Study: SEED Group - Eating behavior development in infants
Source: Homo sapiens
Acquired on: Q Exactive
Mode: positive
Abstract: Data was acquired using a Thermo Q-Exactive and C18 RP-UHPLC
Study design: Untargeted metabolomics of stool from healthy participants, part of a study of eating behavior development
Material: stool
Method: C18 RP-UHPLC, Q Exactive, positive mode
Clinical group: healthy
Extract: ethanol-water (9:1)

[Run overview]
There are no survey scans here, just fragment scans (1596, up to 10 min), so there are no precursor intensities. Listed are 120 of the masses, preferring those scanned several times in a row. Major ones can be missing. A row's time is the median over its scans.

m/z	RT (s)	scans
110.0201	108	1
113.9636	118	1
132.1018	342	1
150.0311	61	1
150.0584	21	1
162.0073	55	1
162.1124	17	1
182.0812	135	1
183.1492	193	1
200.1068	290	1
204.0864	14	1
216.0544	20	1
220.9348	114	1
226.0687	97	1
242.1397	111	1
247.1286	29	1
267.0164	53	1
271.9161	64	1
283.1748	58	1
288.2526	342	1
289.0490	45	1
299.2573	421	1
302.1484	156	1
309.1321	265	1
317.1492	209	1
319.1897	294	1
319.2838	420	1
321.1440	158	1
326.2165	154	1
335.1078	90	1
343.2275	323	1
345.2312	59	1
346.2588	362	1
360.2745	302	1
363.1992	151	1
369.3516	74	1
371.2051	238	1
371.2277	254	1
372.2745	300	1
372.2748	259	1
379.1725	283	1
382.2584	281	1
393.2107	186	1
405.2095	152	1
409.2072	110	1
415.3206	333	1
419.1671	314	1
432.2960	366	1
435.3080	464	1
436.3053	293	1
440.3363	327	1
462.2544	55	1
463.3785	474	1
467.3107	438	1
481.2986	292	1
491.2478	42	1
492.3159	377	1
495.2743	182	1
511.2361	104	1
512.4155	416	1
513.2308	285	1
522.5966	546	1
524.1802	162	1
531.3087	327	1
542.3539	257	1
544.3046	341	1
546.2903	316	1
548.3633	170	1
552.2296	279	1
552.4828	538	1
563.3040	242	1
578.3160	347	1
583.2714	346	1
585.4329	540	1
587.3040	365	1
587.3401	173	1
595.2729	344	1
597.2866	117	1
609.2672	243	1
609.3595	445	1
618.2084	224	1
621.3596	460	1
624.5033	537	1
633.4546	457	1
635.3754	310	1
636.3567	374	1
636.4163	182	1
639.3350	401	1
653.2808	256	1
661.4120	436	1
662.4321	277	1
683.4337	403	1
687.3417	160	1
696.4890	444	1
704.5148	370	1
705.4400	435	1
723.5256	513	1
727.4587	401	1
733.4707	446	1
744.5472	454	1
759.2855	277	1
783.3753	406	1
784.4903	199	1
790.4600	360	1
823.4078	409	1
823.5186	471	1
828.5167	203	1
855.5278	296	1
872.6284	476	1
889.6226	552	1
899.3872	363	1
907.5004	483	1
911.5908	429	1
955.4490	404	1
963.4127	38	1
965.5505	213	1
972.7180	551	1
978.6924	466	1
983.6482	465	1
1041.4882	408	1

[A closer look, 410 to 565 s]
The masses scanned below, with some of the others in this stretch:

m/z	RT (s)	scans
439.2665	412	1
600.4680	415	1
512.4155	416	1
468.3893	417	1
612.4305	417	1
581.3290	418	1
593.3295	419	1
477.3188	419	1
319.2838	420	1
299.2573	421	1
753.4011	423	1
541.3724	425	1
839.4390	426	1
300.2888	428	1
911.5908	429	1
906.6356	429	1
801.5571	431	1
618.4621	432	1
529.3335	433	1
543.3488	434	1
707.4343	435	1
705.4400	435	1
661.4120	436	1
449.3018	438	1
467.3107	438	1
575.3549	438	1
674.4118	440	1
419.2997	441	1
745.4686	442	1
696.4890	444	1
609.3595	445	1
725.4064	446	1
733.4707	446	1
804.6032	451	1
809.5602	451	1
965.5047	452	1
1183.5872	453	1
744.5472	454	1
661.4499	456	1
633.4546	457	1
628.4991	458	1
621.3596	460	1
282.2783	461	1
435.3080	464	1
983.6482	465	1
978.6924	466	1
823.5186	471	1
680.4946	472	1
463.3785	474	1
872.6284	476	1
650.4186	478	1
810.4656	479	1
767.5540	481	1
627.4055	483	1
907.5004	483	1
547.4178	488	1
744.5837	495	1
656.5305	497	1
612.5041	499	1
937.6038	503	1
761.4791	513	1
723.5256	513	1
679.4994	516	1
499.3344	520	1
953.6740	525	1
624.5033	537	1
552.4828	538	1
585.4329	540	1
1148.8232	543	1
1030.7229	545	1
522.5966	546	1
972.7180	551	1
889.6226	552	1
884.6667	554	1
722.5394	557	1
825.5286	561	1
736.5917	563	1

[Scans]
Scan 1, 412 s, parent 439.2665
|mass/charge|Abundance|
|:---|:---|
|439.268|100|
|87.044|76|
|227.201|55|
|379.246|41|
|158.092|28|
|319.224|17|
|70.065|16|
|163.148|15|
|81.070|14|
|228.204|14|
Mass differences fit C2H4O2 to 379.246. Fragments with one fitting formula: 163.148 C12H19+, 158.092 C6H12N3O2+, 87.044 C4H7O2+, 81.070 C6H9+, 70.065 C4H8N+. Formula candidates: C20H35N6O5+, score 0.08. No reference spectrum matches.

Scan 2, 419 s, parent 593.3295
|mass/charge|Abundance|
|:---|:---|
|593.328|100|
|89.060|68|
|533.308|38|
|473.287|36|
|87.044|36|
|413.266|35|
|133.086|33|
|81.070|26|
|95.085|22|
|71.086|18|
Mass differences fit C2H4O2 to 533.308, C6H12O6 to 413.266. Fragments with one fitting formula: 95.085 C7H11+, 89.060 C4H9O2+, 87.044 C4H7O2+, 81.070 C6H9+, 71.086 C5H11+. No formula scored well. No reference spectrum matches.

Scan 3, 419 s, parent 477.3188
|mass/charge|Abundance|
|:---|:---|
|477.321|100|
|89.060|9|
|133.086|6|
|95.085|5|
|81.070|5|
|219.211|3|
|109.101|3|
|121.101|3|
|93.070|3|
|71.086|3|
Fragments with one fitting formula: 121.101 C9H13+, 109.101 C8H13+, 95.085 C7H11+, 93.070 C7H9+, 89.060 C4H9O2+, 81.070 C6H9+, 71.086 C5H11+. Formula candidates: C28H45O6+, score 0.24. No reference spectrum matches.

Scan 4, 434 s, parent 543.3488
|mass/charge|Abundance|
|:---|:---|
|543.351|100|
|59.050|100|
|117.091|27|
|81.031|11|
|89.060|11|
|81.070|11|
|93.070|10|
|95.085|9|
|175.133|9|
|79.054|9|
Fragments with one fitting formula: 117.091 C6H13O2+, 95.085 C7H11+, 93.070 C7H9+, 89.060 C4H9O2+, 81.070 C6H9+, 79.054 C6H7+, 59.050 C3H7O+. Formula candidates: C36H47O4+, score 0.09. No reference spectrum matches.

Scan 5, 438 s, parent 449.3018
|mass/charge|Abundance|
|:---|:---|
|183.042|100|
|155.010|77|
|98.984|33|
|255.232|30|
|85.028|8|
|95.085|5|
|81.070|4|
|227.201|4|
Formula candidates: C23H46O6P+, score 0.53. The first would be C23H45O6P as [M+H]+. Under C23H46O6P+: peaks explained: 255.232 C16H31O2+, 227.201 C14H27O2+, 183.042 C5H12O5P+, 155.010 C3H8O5P+, 98.984 H4O4P+, 95.085 C7H11+, 85.028 C4H5O2+, 81.070 C6H9+. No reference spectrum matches.

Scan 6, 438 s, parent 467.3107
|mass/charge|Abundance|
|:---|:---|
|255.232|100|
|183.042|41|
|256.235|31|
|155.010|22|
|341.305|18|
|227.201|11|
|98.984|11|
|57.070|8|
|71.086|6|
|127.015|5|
Fragments with one fitting formula: 71.086 C5H11+, 57.070 C4H9+. No formula scored well. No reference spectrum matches.

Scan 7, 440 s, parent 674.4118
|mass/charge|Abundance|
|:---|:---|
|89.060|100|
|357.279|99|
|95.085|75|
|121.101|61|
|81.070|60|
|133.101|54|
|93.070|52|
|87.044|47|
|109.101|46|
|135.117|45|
Fragments with one fitting formula: 135.117 C10H15+, 121.101 C9H13+, 109.101 C8H13+, 95.085 C7H11+, 93.070 C7H9+, 89.060 C4H9O2+, 87.044 C4H7O2+, 81.070 C6H9+. Formula candidates: C34H60NO12+, score 0.27. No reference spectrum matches. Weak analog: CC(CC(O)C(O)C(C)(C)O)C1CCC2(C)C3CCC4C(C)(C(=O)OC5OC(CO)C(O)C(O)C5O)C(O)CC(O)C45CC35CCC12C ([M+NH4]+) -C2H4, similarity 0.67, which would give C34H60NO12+.

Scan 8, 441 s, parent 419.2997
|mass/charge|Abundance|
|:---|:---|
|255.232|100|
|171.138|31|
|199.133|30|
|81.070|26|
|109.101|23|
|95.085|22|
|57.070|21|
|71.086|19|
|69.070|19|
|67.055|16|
Ion C22H43O7+, likely [M+H]+ of C22H42O7; structure open.
Assigned peaks: 57.070 C4H9+; 67.055 C5H7+; 69.070 C5H9+; 71.086 C5H11+; 81.070 C6H9+; 95.085 C7H11+; 109.101 C8H13+; 171.138 C10H19O2+; 199.133 C11H19O3+; 255.232 C16H31O2+

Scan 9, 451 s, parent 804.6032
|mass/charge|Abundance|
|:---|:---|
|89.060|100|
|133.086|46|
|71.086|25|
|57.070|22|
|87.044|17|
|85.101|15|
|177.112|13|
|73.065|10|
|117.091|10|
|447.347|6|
Tentatively CCCCCCCCCCCCCCOCCOCCOCCOCCOCCOCCOCCOCCOCCOCCOCCOCCOCCO or a related isomer (C40H82O14, [M+NH4]+).
Assigned peaks: 57.070 C4H9+; 71.086 C5H11+; 73.065 C4H9O+; 85.101 C6H13+; 87.044 C4H7O2+; 89.060 C4H9O2+; 117.091 C6H13O2+; 177.112 C8H17O4+

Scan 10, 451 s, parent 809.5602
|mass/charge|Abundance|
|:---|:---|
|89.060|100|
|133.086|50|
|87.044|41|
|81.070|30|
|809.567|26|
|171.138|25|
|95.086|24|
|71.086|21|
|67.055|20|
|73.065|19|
Comes out with scan 9, and the two masses fit one molecule, C40H82O14, as [M+NH4]+ there and [M+Na]+ here. That would make the ion C40H82NaO14+.
Assigned peaks: 67.055 C5H7+; 71.086 C5H11+; 73.065 C4H9O+; 81.070 C6H9+; 87.044 C4H7O2+; 89.060 C4H9O2+; 95.086 C7H11+; 171.138 C10H19O2+; 809.567 precursor

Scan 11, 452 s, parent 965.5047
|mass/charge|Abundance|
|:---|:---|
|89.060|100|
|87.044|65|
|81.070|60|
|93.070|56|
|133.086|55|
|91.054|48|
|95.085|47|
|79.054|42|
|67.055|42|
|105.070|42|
Fragments with one fitting formula: 105.070 C8H9+, 95.085 C7H11+, 93.070 C7H9+, 91.054 C7H7+, 89.060 C4H9O2+, 87.044 C4H7O2+, 81.070 C6H9+, 79.054 C6H7+, 67.055 C5H7+. No formula scored well. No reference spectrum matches.

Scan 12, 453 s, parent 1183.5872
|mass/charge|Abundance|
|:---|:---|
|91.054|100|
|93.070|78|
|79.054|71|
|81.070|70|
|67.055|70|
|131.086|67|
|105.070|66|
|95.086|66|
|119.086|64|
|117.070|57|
Fragments with one fitting formula: 131.086 C10H11+, 119.086 C9H11+, 117.070 C9H9+, 105.070 C8H9+, 95.086 C7H11+, 93.070 C7H9+, 91.054 C7H7+, 81.070 C6H9+, 79.054 C6H7+, 67.055 C5H7+. No formula scored well. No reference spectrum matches.

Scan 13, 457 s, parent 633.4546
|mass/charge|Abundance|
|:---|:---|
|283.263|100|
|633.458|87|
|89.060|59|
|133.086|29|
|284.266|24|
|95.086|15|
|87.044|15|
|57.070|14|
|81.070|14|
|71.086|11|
Ion C32H66NaO10+, likely [M+Na]+ of C32H66O10; structure open. Another ion of the same compound would help confirm this.
Assigned peaks: 57.070 C4H9+; 71.086 C5H11+; 81.070 C6H9+; 87.044 C4H7O2+; 89.060 C4H9O2+; 95.086 C7H11+; 283.263 C18H35O2+; 633.458 precursor

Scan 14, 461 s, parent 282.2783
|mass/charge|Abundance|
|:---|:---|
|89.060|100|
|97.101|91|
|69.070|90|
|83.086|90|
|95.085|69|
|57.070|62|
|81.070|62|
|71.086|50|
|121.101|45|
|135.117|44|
Ion formula C18H36NO+; adduct and structure open.
Assigned peaks: 57.070 C4H9+; 69.070 C5H9+; 71.086 C5H11+; 81.070 C6H9+; 83.086 C6H11+; 95.085 C7H11+; 97.101 C7H13+; 121.101 C9H13+; 135.117 C10H15+

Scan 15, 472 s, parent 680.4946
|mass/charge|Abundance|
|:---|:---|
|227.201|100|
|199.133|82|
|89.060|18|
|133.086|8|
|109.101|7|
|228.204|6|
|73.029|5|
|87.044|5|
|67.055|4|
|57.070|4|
Ion C35H70NO11+, likely [M+NH4]+ of C35H66O11; structure open.
Assigned peaks: 57.070 C4H9+; 67.055 C5H7+; 73.029 C3H5O2+; 87.044 C4H7O2+; 89.060 C4H9O2+; 109.101 C8H13+; 199.133 C11H19O3+; 227.201 C14H27O2+

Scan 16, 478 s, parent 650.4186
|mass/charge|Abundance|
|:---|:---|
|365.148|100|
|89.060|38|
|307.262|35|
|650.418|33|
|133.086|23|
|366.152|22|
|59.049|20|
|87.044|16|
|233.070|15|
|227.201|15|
Fragments with one fitting formula: 89.060 C4H9O2+, 87.044 C4H7O2+, 59.049 C3H7O+. No formula scored well. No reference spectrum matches.

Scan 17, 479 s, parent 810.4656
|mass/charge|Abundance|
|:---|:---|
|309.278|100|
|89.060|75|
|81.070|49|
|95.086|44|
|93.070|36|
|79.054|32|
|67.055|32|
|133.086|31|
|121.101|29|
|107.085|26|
Fragments with one fitting formula: 121.101 C9H13+, 107.085 C8H11+, 95.086 C7H11+, 93.070 C7H9+, 89.060 C4H9O2+, 81.070 C6H9+, 79.054 C6H7+, 67.055 C5H7+. No formula scored well. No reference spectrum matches.

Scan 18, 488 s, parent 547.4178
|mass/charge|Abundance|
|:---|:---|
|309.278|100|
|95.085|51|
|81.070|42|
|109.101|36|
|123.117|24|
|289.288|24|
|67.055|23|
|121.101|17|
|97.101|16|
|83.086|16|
Tentatively CCCCCCCCC=CCCCCCCCC(=O)OCCOCCOCCOCCOCCOCCO or a related isomer (C30H58O8, [M+H]+).
Assigned peaks: 67.055 C5H7+; 81.070 C6H9+; 83.086 C6H11+; 95.085 C7H11+; 97.101 C7H13+; 109.101 C8H13+; 121.101 C9H13+; 123.117 C9H15+; 289.288 C21H37+; 309.278 C20H37O2+

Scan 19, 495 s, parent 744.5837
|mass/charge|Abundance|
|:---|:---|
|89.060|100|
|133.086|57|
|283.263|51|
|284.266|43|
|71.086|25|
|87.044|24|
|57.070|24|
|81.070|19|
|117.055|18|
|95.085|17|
[M+NH4]+ of C38H78O12; probably CCCCCCCCCCCCCCCCOCCOCCOCCOCCOCCOCCOCCOCCOCCOCCOCCO or a near isomer.
Assigned peaks: 57.070 C4H9+; 71.086 C5H11+; 81.070 C6H9+; 87.044 C4H7O2+; 89.060 C4H9O2+; 95.085 C7H11+; 117.055 C5H9O3+; 283.263 C18H35O2+

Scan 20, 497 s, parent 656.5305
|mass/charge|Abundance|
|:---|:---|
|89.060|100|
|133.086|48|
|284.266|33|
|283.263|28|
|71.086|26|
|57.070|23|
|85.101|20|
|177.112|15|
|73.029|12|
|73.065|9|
Tentatively CCCCCCCCCCCCCCCCOCCOCCOCCOCCOCCOCCOCCOCCOCCO or a related isomer (C34H70O10, [M+NH4]+).
Assigned peaks: 57.070 C4H9+; 71.086 C5H11+; 73.029 C3H5O2+; 73.065 C4H9O+; 85.101 C6H13+; 283.263 C18H35O2+
Possible structures for C34H70O10 [M+NH4]+ (probability): CCCCCCCCCCCCCCCCOCCOCCOCCOCCOCCOCCOCCOCCOCCO (0.36); none of these (0.64)

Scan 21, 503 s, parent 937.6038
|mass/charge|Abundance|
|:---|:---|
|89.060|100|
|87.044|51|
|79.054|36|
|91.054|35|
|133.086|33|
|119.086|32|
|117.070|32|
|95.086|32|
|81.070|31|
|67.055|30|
Ion C46H90NaO17+, likely [M+Na]+ of C46H90O17; structure open. Another ion of the same compound would help confirm this.
Assigned peaks: 67.055 C5H7+; 79.054 C6H7+; 81.070 C6H9+; 87.044 C4H7O2+; 89.060 C4H9O2+; 91.054 C7H7+; 95.086 C7H11+; 117.070 C9H9+; 119.086 C9H11+

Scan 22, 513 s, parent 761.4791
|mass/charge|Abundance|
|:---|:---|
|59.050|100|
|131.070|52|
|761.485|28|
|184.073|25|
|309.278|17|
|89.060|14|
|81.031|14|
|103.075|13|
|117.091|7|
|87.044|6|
Ion formula probably C38H74KO12+. Another ion of the same compound would help confirm this.
Assigned peaks: 59.050 C3H7O+; 87.044 C4H7O2+; 89.060 C4H9O2+; 103.075 C5H11O2+; 117.091 C6H13O2+; 131.070 C6H11O3+; 309.278 C20H37O2+; 761.485 precursor

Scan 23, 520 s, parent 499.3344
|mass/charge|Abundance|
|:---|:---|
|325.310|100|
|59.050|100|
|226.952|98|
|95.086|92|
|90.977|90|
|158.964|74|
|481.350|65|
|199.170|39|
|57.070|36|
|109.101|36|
Fragments with one fitting formula: 109.101 C8H13+, 95.086 C7H11+, 59.050 C3H7O+, 57.070 C4H9+. No formula scored well. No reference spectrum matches.

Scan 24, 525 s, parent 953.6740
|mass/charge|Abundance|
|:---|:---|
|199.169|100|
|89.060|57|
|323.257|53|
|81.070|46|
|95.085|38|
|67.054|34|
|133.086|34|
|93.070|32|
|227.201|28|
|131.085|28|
Ion C48H98NaO16+, likely [M+Na]+ of C48H98O16; structure open. Another ion of the same compound would help confirm this.
Assigned peaks: 67.054 C5H7+; 81.070 C6H9+; 89.060 C4H9O2+; 93.070 C7H9+; 95.085 C7H11+; 131.085 C10H11+; 199.169 C12H23O2+; 227.201 C14H27O2+

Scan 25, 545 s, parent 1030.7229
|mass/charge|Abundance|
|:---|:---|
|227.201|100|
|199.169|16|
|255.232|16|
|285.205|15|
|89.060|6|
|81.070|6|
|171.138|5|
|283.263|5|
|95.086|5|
Fragments with one fitting formula: 171.138 C10H19O2+, 89.060 C4H9O2+, 81.070 C6H9+. No formula scored well. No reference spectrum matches.

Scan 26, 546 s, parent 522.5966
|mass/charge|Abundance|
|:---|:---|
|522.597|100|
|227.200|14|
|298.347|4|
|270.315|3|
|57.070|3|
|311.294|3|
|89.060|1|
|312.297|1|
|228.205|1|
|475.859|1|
Ion formula probably C36H76N+.

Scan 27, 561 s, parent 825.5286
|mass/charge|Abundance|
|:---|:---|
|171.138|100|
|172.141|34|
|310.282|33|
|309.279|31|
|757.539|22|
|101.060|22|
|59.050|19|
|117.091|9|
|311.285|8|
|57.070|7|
Fragments with one fitting formula: 101.060 C5H9O2+, 59.050 C3H7O+, 57.070 C4H9+. No formula scored well. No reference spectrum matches.

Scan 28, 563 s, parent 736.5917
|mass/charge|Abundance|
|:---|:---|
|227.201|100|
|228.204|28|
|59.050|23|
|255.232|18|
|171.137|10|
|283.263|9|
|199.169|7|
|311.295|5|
Formula candidates: C40H82NO10+, score 0.78. Under C40H82NO10+: fragments: 311.295 C20H39O2+, 283.263 C18H35O2+, 255.232 C16H31O2+, 227.201 C14H27O2+, 199.169 C12H23O2+, 171.137 C10H19O2+, 59.050 C3H7O+. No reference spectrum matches.

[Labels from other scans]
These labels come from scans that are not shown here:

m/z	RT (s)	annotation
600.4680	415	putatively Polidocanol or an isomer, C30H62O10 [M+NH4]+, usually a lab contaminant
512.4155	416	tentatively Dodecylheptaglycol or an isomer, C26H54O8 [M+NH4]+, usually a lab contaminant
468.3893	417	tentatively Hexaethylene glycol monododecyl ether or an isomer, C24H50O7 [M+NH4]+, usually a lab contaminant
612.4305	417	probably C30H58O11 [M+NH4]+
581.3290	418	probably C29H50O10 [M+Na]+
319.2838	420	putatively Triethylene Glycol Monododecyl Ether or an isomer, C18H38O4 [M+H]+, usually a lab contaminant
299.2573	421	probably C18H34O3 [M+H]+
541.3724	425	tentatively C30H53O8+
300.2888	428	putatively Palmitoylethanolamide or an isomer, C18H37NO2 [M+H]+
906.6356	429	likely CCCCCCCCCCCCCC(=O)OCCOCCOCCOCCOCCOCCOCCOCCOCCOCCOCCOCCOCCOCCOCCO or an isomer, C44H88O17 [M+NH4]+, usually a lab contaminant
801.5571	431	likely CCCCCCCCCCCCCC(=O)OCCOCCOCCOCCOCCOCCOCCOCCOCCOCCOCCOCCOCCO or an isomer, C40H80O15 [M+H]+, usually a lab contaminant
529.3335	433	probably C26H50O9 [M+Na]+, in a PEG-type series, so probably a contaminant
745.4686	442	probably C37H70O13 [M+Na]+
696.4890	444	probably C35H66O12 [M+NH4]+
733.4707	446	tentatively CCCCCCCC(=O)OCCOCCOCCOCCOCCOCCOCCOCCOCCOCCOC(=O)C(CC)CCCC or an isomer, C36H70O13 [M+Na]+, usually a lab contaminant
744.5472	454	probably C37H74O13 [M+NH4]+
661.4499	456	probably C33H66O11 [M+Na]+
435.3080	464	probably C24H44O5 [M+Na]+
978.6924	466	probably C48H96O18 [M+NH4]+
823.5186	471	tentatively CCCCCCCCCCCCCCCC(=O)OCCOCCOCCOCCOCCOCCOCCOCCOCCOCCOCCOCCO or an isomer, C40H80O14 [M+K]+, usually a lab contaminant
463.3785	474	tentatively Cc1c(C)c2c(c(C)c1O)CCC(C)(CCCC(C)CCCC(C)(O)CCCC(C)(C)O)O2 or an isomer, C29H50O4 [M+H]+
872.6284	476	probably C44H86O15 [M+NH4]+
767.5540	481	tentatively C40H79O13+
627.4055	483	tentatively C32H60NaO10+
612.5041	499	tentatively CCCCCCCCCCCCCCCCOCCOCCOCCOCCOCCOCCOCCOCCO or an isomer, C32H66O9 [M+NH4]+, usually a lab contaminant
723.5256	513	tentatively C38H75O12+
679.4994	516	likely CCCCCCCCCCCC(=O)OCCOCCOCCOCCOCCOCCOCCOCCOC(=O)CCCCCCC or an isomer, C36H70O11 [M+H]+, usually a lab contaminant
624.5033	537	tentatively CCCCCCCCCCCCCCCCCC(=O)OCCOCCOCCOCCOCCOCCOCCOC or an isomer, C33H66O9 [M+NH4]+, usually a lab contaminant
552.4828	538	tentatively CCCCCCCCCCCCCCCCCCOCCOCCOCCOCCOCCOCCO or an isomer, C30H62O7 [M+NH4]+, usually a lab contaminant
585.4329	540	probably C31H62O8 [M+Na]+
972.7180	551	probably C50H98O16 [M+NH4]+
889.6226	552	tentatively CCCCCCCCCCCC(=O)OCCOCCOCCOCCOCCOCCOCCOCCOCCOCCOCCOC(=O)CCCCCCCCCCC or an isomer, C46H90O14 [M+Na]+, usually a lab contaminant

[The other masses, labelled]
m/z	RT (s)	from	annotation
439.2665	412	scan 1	unknown
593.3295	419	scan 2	unknown
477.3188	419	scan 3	unknown
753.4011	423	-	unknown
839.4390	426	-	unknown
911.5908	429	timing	probably [M+Na]+ of the molecule that gives 906.6356 (C44H88O17), usually a lab contaminant
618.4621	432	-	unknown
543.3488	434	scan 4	unknown
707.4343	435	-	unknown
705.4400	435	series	probably a PEG-type polymer or detergent, in a series 44.026 Da apart in neutral mass
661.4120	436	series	probably a PEG-type polymer or detergent, in a series 44.026 Da apart in neutral mass
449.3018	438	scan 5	unknown
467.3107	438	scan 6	unknown
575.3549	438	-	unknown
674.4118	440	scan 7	unknown
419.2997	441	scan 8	probably C22H42O7 [M+H]+
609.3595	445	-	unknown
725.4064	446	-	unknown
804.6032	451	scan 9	tentatively CCCCCCCCCCCCCCOCCOCCOCCOCCOCCOCCOCCOCCOCCOCCOCCOCCOCCO or an isomer, C40H82O14 [M+NH4]+, usually a lab contaminant
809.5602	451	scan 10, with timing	probably [M+Na]+ of the molecule that gives 804.6032 (C40H82O14), usually a lab contaminant
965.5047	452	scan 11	unknown
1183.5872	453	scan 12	unknown
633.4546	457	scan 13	probably C32H66O10 [M+Na]+
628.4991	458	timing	probably [M+NH4]+ of the molecule that gives 633.4546 (C32H66O10)
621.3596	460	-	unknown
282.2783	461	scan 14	C18H36NO+
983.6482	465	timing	probably [M+Na]+ of the molecule that gives 978.6924 (C48H96O18)
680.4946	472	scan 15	probably C35H66O11 [M+NH4]+
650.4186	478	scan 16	unknown
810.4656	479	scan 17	unknown
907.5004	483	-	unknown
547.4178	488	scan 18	tentatively CCCCCCCCC=CCCCCCCCC(=O)OCCOCCOCCOCCOCCOCCO or an isomer, C30H58O8 [M+H]+, usually a lab contaminant
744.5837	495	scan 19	likely CCCCCCCCCCCCCCCCOCCOCCOCCOCCOCCOCCOCCOCCOCCOCCOCCO or an isomer, C38H78O12 [M+NH4]+, usually a lab contaminant
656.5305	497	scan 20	tentatively CCCCCCCCCCCCCCCCOCCOCCOCCOCCOCCOCCOCCOCCOCCO or an isomer, C34H70O10 [M+NH4]+, usually a lab contaminant
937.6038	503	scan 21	probably C46H90O17 [M+Na]+
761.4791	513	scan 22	tentatively C38H74KO12+
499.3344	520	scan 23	unknown
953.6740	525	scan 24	probably C48H98O16 [M+Na]+
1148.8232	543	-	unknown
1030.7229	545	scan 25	unknown
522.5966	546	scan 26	tentatively C36H76N+
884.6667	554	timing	probably [M+NH4]+ of the molecule that gives 889.6226 (C46H90O14), usually a lab contaminant
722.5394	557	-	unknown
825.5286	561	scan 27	unknown
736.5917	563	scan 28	unknown

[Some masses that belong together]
- At 429 s, 2 masses probably come from one molecule, likely CCCCCCCCCCCCCC(=O)OCCOCCOCCOCCOCCOCCOCCOCCOCCOCCOCCOCCOCCOCCOCCO or an isomer (C44H88O17), usually a lab contaminant: 906.6356 [M+NH4]+ and 911.5908 [M+Na]+.
- At 451 s, 2 masses probably come from one molecule, tentatively CCCCCCCCCCCCCCOCCOCCOCCOCCOCCOCCOCCOCCOCCOCCOCCOCCOCCO or an isomer (C40H82O14), usually a lab contaminant: 804.6032 [M+NH4]+ and 809.5602 [M+Na]+.
- At 457 s, 2 masses probably come from one molecule, C32H66O10: 633.4546 [M+Na]+ and 628.4991 [M+NH4]+.
- At 466 s, 2 masses probably come from one molecule, C48H96O18: 978.6924 [M+NH4]+ and 983.6482 [M+Na]+.
- At 552 s, 2 masses probably come from one molecule, tentatively CCCCCCCCCCCC(=O)OCCOCCOCCOCCOCCOCCOCCOCCOCCOCCOCCOC(=O)CCCCCCCCCCC or an isomer (C46H90O14), usually a lab contaminant: 889.6226 [M+Na]+ and 884.6667 [M+NH4]+.